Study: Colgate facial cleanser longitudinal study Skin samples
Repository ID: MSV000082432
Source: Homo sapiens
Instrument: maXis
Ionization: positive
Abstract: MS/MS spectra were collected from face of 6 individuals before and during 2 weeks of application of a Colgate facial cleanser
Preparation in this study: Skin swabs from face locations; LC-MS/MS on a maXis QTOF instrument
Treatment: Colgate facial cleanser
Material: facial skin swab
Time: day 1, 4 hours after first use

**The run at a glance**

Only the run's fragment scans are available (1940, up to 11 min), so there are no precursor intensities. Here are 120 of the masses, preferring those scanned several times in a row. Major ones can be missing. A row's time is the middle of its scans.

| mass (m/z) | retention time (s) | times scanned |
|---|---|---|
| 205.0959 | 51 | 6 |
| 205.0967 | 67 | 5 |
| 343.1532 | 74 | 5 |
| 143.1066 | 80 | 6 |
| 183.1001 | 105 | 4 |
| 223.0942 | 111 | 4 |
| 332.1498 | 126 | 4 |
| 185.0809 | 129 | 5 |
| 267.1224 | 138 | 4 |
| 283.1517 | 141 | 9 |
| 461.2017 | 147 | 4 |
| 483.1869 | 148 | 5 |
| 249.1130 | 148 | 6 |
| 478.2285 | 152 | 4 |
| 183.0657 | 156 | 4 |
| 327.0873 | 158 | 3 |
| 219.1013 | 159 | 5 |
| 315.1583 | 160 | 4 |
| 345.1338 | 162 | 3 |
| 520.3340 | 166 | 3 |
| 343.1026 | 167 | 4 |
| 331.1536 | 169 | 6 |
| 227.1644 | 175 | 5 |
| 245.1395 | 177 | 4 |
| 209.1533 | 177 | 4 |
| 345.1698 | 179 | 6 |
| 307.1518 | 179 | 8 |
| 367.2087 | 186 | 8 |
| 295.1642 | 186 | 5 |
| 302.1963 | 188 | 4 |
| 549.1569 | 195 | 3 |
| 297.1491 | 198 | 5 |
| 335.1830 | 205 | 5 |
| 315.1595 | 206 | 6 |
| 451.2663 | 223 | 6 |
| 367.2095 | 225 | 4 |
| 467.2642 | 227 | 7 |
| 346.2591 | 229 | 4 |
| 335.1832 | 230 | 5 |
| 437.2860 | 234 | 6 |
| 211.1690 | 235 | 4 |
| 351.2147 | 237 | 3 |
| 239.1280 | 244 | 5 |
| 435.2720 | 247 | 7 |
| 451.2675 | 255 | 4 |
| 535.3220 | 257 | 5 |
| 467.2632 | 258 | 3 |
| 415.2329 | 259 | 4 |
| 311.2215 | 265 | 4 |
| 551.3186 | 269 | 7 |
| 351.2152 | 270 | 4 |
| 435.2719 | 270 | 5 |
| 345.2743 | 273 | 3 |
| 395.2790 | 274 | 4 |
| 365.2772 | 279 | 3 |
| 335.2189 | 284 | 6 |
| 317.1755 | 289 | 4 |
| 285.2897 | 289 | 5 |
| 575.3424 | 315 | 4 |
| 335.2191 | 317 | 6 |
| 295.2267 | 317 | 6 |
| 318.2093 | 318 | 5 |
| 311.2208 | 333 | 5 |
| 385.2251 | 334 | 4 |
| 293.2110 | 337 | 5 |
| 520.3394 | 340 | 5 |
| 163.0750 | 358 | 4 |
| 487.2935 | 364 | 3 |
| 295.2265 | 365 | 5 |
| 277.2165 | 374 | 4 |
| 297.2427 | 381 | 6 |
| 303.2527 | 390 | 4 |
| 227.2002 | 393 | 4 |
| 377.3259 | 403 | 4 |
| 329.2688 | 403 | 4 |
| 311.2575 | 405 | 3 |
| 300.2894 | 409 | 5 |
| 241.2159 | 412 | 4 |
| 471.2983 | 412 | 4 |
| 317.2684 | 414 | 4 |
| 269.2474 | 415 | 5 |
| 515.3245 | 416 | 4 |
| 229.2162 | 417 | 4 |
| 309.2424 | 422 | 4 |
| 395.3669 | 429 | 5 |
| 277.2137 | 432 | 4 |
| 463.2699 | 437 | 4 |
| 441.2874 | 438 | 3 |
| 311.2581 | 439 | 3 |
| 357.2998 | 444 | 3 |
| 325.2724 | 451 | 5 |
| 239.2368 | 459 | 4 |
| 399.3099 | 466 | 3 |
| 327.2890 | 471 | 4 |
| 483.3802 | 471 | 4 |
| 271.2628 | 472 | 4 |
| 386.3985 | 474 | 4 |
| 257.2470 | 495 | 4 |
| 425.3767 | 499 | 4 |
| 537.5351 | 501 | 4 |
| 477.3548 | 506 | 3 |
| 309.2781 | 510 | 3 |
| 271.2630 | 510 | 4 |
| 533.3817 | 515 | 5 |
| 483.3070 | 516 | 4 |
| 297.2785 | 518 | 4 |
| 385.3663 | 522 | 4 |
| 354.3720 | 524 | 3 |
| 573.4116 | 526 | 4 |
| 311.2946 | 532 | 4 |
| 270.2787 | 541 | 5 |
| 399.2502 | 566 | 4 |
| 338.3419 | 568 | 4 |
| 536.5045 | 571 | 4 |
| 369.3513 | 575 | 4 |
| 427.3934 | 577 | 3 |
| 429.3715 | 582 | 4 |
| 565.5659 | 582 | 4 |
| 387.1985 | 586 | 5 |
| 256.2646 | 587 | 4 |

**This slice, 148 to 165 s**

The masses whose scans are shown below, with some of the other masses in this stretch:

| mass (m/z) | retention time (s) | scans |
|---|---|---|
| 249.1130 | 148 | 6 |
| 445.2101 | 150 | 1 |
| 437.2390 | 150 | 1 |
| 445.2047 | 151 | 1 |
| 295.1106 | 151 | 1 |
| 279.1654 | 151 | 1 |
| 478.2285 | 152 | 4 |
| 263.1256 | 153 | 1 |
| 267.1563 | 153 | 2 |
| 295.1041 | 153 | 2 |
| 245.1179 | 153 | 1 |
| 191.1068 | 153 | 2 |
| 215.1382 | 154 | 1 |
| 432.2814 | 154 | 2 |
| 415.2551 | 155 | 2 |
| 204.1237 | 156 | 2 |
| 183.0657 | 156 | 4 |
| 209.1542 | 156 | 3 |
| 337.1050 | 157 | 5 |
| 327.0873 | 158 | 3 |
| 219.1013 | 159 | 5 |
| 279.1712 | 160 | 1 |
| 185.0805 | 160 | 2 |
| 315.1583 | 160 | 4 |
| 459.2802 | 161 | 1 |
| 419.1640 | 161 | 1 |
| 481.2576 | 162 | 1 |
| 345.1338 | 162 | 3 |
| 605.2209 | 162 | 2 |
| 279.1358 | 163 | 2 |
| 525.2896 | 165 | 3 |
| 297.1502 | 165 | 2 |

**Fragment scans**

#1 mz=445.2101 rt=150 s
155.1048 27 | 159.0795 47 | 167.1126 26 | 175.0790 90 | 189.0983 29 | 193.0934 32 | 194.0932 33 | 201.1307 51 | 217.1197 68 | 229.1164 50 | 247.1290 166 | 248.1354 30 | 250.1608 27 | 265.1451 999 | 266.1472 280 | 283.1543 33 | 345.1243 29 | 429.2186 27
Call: Likely formula C21H32O10 ([M+H]+, ion C21H33O10+). This scan alone may not settle the call.
Chance of each structure for C21H32O10 [M+H]+: dihydrophaseic acid 4-O-glucoside, CC(C=CC1(O)C2(C)COC1(C)CC(OC1OC(CO)C(O)C(O)C1O)C2)=CC(=O)O, p=34% | other, p=66%
Fragment ions: 159.0795 = C11H11O+ | 265.1451 = C15H21O4+

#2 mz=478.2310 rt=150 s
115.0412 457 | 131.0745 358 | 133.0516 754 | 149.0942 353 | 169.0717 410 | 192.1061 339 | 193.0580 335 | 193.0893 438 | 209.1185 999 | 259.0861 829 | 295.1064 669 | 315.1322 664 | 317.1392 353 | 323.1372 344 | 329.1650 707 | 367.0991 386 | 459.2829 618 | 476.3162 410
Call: Tentative composition C21H36NO11+. This scan alone may not settle the call.

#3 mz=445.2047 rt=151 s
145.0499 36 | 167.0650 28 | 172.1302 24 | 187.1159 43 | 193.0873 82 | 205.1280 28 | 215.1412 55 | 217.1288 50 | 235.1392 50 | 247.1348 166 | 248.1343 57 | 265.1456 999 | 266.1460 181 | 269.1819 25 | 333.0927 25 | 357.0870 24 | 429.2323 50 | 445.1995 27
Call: Ion formula C21H33O10+; adduct and structure open. This scan alone may not settle the call.

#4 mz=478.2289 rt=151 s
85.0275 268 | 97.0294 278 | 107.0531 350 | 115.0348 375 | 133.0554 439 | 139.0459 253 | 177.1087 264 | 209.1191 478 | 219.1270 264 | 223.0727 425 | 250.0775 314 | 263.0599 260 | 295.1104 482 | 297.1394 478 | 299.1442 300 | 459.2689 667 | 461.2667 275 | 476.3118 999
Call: Tentative composition C21H36NO11+. This scan alone may not settle the call.

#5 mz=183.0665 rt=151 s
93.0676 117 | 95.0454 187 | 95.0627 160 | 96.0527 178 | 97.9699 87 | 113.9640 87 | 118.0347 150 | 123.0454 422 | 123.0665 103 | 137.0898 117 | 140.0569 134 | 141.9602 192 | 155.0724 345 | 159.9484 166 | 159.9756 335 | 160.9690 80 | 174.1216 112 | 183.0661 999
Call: Ion formula C9H11O4+; adduct and structure open. This scan alone may not settle the call.

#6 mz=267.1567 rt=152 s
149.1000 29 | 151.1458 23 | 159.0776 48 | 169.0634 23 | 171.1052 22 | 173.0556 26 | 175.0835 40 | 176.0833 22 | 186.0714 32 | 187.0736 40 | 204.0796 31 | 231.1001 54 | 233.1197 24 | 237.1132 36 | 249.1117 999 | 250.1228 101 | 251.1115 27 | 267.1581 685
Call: Tentative composition C15H23O4+. This scan alone may not settle the call. Some main peaks are unassigned, so the spectrum may be mixed.

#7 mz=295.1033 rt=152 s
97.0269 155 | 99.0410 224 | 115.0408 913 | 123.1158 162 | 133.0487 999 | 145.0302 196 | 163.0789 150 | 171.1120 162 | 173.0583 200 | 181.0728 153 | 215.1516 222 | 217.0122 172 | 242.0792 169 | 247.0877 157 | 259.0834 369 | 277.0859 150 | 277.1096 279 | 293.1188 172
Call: Tentative composition C11H19O9+. This scan alone may not settle the call. Some main peaks are unassigned, so the spectrum may be mixed.

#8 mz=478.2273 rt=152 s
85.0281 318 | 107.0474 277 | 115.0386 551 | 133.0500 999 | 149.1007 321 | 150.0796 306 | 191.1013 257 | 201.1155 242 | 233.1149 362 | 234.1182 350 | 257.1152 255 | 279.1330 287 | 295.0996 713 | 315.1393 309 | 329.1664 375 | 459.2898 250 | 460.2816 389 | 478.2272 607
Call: Ion formula C21H36NO11+; adduct and structure open.
Fragment ions: 85.0281 = C4H5O2+ | 115.0386 = C5H7O3+ | 133.0500 = C5H9O4+ | 233.1149 = C14H17O3+ | 257.1152 = C16H17O3+ | 295.0996 = C11H19O9+ | 478.2272 = precursor

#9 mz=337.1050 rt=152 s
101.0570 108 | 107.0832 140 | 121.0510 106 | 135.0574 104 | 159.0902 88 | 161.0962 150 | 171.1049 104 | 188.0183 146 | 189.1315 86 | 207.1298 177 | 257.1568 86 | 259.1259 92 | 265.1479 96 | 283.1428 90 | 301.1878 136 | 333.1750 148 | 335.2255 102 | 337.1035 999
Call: Ion formula C18H18NaO5+; adduct and structure open. This ion alone may not settle the call.

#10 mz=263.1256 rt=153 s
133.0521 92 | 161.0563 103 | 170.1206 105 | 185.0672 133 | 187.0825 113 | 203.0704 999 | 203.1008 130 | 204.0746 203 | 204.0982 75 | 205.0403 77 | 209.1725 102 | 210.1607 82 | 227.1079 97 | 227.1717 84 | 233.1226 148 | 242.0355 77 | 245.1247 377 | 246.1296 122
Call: Ion formula C15H19O4+; adduct and structure open. This scan alone may not settle the call. Some main peaks are unassigned, so the spectrum may be mixed.

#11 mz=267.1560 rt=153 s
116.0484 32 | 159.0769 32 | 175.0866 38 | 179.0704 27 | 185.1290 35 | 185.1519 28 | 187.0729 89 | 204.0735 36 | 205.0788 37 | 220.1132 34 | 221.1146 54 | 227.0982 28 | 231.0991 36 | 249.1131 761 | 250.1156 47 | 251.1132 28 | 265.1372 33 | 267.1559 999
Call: Ion formula C13H24NaO4+; adduct and structure open. This scan alone may not settle the call.

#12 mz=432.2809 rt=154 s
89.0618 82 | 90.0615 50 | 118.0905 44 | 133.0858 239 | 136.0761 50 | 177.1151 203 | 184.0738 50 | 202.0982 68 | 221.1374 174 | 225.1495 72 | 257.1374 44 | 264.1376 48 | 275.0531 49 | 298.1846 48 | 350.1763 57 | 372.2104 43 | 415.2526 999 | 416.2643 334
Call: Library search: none. Ranked ion formulas (unconfirmed): C22H39N3NaO4+ 0.11. Precursor loses NH3 to 415.2526.

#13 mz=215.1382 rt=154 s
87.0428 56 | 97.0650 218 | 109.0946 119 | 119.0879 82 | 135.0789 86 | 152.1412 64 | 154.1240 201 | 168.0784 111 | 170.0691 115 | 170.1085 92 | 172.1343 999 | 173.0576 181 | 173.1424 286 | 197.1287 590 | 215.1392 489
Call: [M+H]+ of C10H18N2O3: Dethiobiotin, CC1NC(=O)NC1CCCCCC(=O)O.
Chance of each structure for C10H18N2O3 [M+H]+: Dethiobiotin, CC1NC(=O)NC1CCCCCC(=O)O, p=92% | other, p=8%
Fragment ions: 87.0428 = C4H7O2+ (piece *CCCC(=O)O) | 97.0650 = C6H9O+ | 172.1343 = C9H18NO2+ (HNCO lost) | 197.1287 = C10H17N2O2+ (H2O lost) | 215.1392 = precursor

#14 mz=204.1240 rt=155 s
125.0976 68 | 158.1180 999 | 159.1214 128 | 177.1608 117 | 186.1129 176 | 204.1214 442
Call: Ion formula C9H18NO4+; adduct and structure open.
Fragment ions: 158.1180 = C8H16NO2+ (CH2O2 lost) | 186.1129 = C9H16NO3+ (H2O lost) | 204.1214 = precursor

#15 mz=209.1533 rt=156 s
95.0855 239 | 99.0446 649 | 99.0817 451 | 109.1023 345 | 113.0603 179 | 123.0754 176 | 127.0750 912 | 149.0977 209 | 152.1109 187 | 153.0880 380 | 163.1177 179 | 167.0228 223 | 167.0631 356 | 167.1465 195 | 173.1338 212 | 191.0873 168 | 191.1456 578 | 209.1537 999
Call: Likely formula C13H20O2 ([M+H]+, ion C13H21O2+).

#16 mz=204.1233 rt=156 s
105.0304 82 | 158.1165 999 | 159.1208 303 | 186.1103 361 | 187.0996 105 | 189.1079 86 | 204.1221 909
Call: Ion formula C9H18NO4+; adduct and structure open. This scan alone may not settle the call.
Fragment ions: 158.1165 = C8H16NO2+ (CH2O2 lost) | 204.1221 = precursor

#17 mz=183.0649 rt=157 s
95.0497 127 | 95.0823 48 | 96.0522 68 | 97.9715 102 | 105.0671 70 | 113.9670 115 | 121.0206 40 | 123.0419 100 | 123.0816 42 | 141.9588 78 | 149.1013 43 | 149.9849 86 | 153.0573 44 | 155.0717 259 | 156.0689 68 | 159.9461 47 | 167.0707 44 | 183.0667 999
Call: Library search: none. Formula: undetermined. By mass alone: 95.0497 C6H7O+.

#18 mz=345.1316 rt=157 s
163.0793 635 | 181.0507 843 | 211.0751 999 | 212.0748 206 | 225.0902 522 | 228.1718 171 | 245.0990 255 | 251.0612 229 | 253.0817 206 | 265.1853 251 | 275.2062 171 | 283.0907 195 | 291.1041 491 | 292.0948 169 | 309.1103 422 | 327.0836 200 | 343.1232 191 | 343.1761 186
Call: Tentative composition C19H21O6+. Some main peaks are unassigned, so the spectrum may be mixed.

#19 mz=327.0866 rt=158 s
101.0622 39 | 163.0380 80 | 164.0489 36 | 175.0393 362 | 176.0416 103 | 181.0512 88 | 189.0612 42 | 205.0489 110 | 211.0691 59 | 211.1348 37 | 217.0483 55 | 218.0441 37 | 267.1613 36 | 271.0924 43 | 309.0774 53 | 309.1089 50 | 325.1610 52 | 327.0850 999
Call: Tentative composition C18H15O6+.
Fragment ions: 163.0380 = C9H7O3+ | 175.0393 = C10H7O3+ | 205.0489 = C11H9O4+ | 217.0483 = C12H9O4+ | 309.0774 = C18H13O5+ (H2O lost) | 327.0850 = precursor

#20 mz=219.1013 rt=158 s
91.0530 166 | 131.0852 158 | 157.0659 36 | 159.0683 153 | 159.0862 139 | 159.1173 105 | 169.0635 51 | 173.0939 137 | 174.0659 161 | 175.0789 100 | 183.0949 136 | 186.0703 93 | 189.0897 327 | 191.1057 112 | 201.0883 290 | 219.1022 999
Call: Ion formula C13H15O3+; adduct and structure open.
Chance of each structure for C13H16O4 [M+H-H2O]+: CC(=O)c1ccc2c(c1)C(O)C(C(C)(C)O)O2, p=29% | other, p=71%
Fragment ions: 91.0530 = C7H7+ | 131.0852 = C10H11+ (C3H4O3 lost) | 157.0659 = C11H9O+ (C2H6O2 lost) | 169.0635 = C12H9O+ | 189.0897 = C12H13O2+ (CH2O lost) | 191.1057 = C12H15O2+ (CO lost) | 219.1022 = precursor

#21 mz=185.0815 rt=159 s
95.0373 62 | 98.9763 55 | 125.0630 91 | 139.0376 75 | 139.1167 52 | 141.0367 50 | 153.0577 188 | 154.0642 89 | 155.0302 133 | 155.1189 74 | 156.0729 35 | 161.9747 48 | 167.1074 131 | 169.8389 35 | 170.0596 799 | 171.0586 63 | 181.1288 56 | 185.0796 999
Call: Ion formula C9H13O4+; adduct and structure open. This scan alone may not settle the call.

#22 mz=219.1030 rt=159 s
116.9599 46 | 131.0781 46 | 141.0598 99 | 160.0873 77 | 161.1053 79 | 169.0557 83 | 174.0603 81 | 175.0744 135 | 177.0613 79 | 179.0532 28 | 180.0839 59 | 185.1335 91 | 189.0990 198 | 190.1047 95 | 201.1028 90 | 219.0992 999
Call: Tentative composition C13H15O3+. This scan alone may not settle the call.

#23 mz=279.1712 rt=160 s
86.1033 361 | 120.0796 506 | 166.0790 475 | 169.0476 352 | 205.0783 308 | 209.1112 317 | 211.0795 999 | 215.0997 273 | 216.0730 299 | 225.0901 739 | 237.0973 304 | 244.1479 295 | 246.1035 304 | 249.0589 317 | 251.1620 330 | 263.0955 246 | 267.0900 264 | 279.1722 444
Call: Ion formula C15H23N2O3+; adduct and structure open. This scan alone may not settle the call. Some main peaks are unassigned, so the spectrum may be mixed.

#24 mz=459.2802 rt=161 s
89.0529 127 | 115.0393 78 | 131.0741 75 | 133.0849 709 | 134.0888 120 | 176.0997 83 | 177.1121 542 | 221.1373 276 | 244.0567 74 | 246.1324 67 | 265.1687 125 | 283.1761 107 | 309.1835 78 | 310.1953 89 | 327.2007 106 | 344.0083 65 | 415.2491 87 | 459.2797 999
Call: [M+H]+ of C20H42O11, probably decaethylene glycol, OCCOCCOCCOCCOCCOCCOCCOCCOCCOCCO. Class: Organooxygen compounds.
Chance of each structure for C20H42O11 [M+H]+: decaethylene glycol, OCCOCCOCCOCCOCCOCCOCCOCCOCCOCCO, p=83% | other, p=17%
Fragment ions: 115.0393 = C5H7O3+ | 133.0849 = C6H13O3+ (piece *CCOCCOCCO) | 177.1121 = C8H17O4+ (piece *CCOCCOCCOCCO) | 221.1373 = C10H21O5+ (piece *CCOCCOCCOCCOCCO) | 283.1761 = C12H27O7+ (piece *OCCOCCOCCOCCOCCOCCO) | 327.2007 = C14H31O8+ (piece *OCCOCCOCCOCCOCCOCCOCCO) | 459.2797 = precursor

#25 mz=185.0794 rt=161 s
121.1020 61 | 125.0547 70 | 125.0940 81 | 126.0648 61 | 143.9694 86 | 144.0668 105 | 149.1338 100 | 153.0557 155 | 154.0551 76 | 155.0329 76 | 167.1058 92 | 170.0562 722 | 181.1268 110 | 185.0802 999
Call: Likely formula C9H12O4 ([M+H]+, ion C9H13O4+). This scan alone may not settle the call.
Fragment ions: 153.0557 = C8H9O3+ (CH4O lost) | 155.0329 = C7H7O4+ (C2H6 lost) | 185.0802 = precursor

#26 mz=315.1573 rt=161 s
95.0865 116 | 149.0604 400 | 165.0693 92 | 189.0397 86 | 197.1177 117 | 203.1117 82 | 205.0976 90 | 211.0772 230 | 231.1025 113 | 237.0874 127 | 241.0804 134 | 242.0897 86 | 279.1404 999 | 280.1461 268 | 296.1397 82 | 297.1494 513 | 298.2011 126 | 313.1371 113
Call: Tentative composition C19H23O4+.

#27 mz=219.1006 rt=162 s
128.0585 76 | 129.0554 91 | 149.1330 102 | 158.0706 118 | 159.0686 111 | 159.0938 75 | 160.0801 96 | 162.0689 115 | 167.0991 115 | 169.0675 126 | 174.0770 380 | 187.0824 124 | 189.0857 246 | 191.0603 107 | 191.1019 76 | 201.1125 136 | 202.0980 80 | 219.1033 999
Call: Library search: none. Formula: undetermined.

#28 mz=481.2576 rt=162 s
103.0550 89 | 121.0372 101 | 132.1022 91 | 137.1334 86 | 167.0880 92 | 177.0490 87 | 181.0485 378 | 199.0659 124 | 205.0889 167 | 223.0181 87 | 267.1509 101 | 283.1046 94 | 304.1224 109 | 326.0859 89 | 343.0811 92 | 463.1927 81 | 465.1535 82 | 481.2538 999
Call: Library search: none. Formula: undetermined. By mass alone: 137.1334 C10H17+, 103.0550 C8H7+.

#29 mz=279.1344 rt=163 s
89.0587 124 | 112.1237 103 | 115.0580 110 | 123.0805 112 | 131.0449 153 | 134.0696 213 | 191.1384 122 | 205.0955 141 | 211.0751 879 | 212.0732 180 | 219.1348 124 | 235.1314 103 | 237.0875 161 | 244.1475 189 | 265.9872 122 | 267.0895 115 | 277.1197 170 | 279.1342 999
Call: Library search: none. Ranked ion formulas (unconfirmed): C14H19N2O4+ 0.32. Precursor loses C3H6 to 237.0875. By mass alone: 89.0587 C4H9O2+.

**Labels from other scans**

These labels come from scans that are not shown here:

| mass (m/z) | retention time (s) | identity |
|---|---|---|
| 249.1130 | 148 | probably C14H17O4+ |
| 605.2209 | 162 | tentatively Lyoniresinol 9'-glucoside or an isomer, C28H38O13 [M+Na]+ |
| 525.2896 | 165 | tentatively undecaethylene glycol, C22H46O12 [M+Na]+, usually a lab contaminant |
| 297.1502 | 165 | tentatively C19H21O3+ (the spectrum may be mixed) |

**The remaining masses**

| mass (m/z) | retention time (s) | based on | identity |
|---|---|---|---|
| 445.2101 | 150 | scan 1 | probably C21H32O10 [M+H]+ |
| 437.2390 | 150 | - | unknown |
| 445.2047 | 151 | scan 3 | probably C21H33O10+ |
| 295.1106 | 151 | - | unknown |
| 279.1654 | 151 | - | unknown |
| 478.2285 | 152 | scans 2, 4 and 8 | tentatively C21H36NO11+ |
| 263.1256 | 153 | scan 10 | probably C15H19O4+ (the spectrum may be mixed) |
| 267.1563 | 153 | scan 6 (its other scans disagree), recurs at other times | tentatively C15H23O4+ (the spectrum may be mixed) (perhaps background, or a peak's tail) |
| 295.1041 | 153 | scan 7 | tentatively C11H19O9+ (the spectrum may be mixed) |
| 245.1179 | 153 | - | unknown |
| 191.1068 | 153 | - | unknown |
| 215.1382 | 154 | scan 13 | Dethiobiotin, C10H18N2O3 [M+H]+ |
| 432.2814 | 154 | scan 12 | unknown |
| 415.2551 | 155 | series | likely a PEG-type polymer or detergent, one of a series 44.026 Da apart in neutral mass |
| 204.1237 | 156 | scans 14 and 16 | C9H18NO4+ |
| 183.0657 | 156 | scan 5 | probably C9H11O4+ |
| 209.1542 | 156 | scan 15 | probably C13H20O2 [M+H]+ |
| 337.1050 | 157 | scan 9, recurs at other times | probably C18H18NaO5+ (perhaps background, or a peak's tail) |
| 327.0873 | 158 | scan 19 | tentatively C18H15O6+ |
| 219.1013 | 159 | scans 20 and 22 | C13H15O3+ |
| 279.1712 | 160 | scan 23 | probably C15H23N2O3+ (the spectrum may be mixed) |
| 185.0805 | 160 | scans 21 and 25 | probably C9H12O4 [M+H]+ |
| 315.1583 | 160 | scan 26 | tentatively C19H23O4+ |
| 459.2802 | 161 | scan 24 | likely decaethylene glycol, C20H42O11 [M+H]+, usually a lab contaminant |
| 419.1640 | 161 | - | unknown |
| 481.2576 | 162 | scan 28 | unknown |
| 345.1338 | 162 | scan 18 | tentatively C19H21O6+ (the spectrum may be mixed) |
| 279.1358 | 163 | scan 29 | unknown |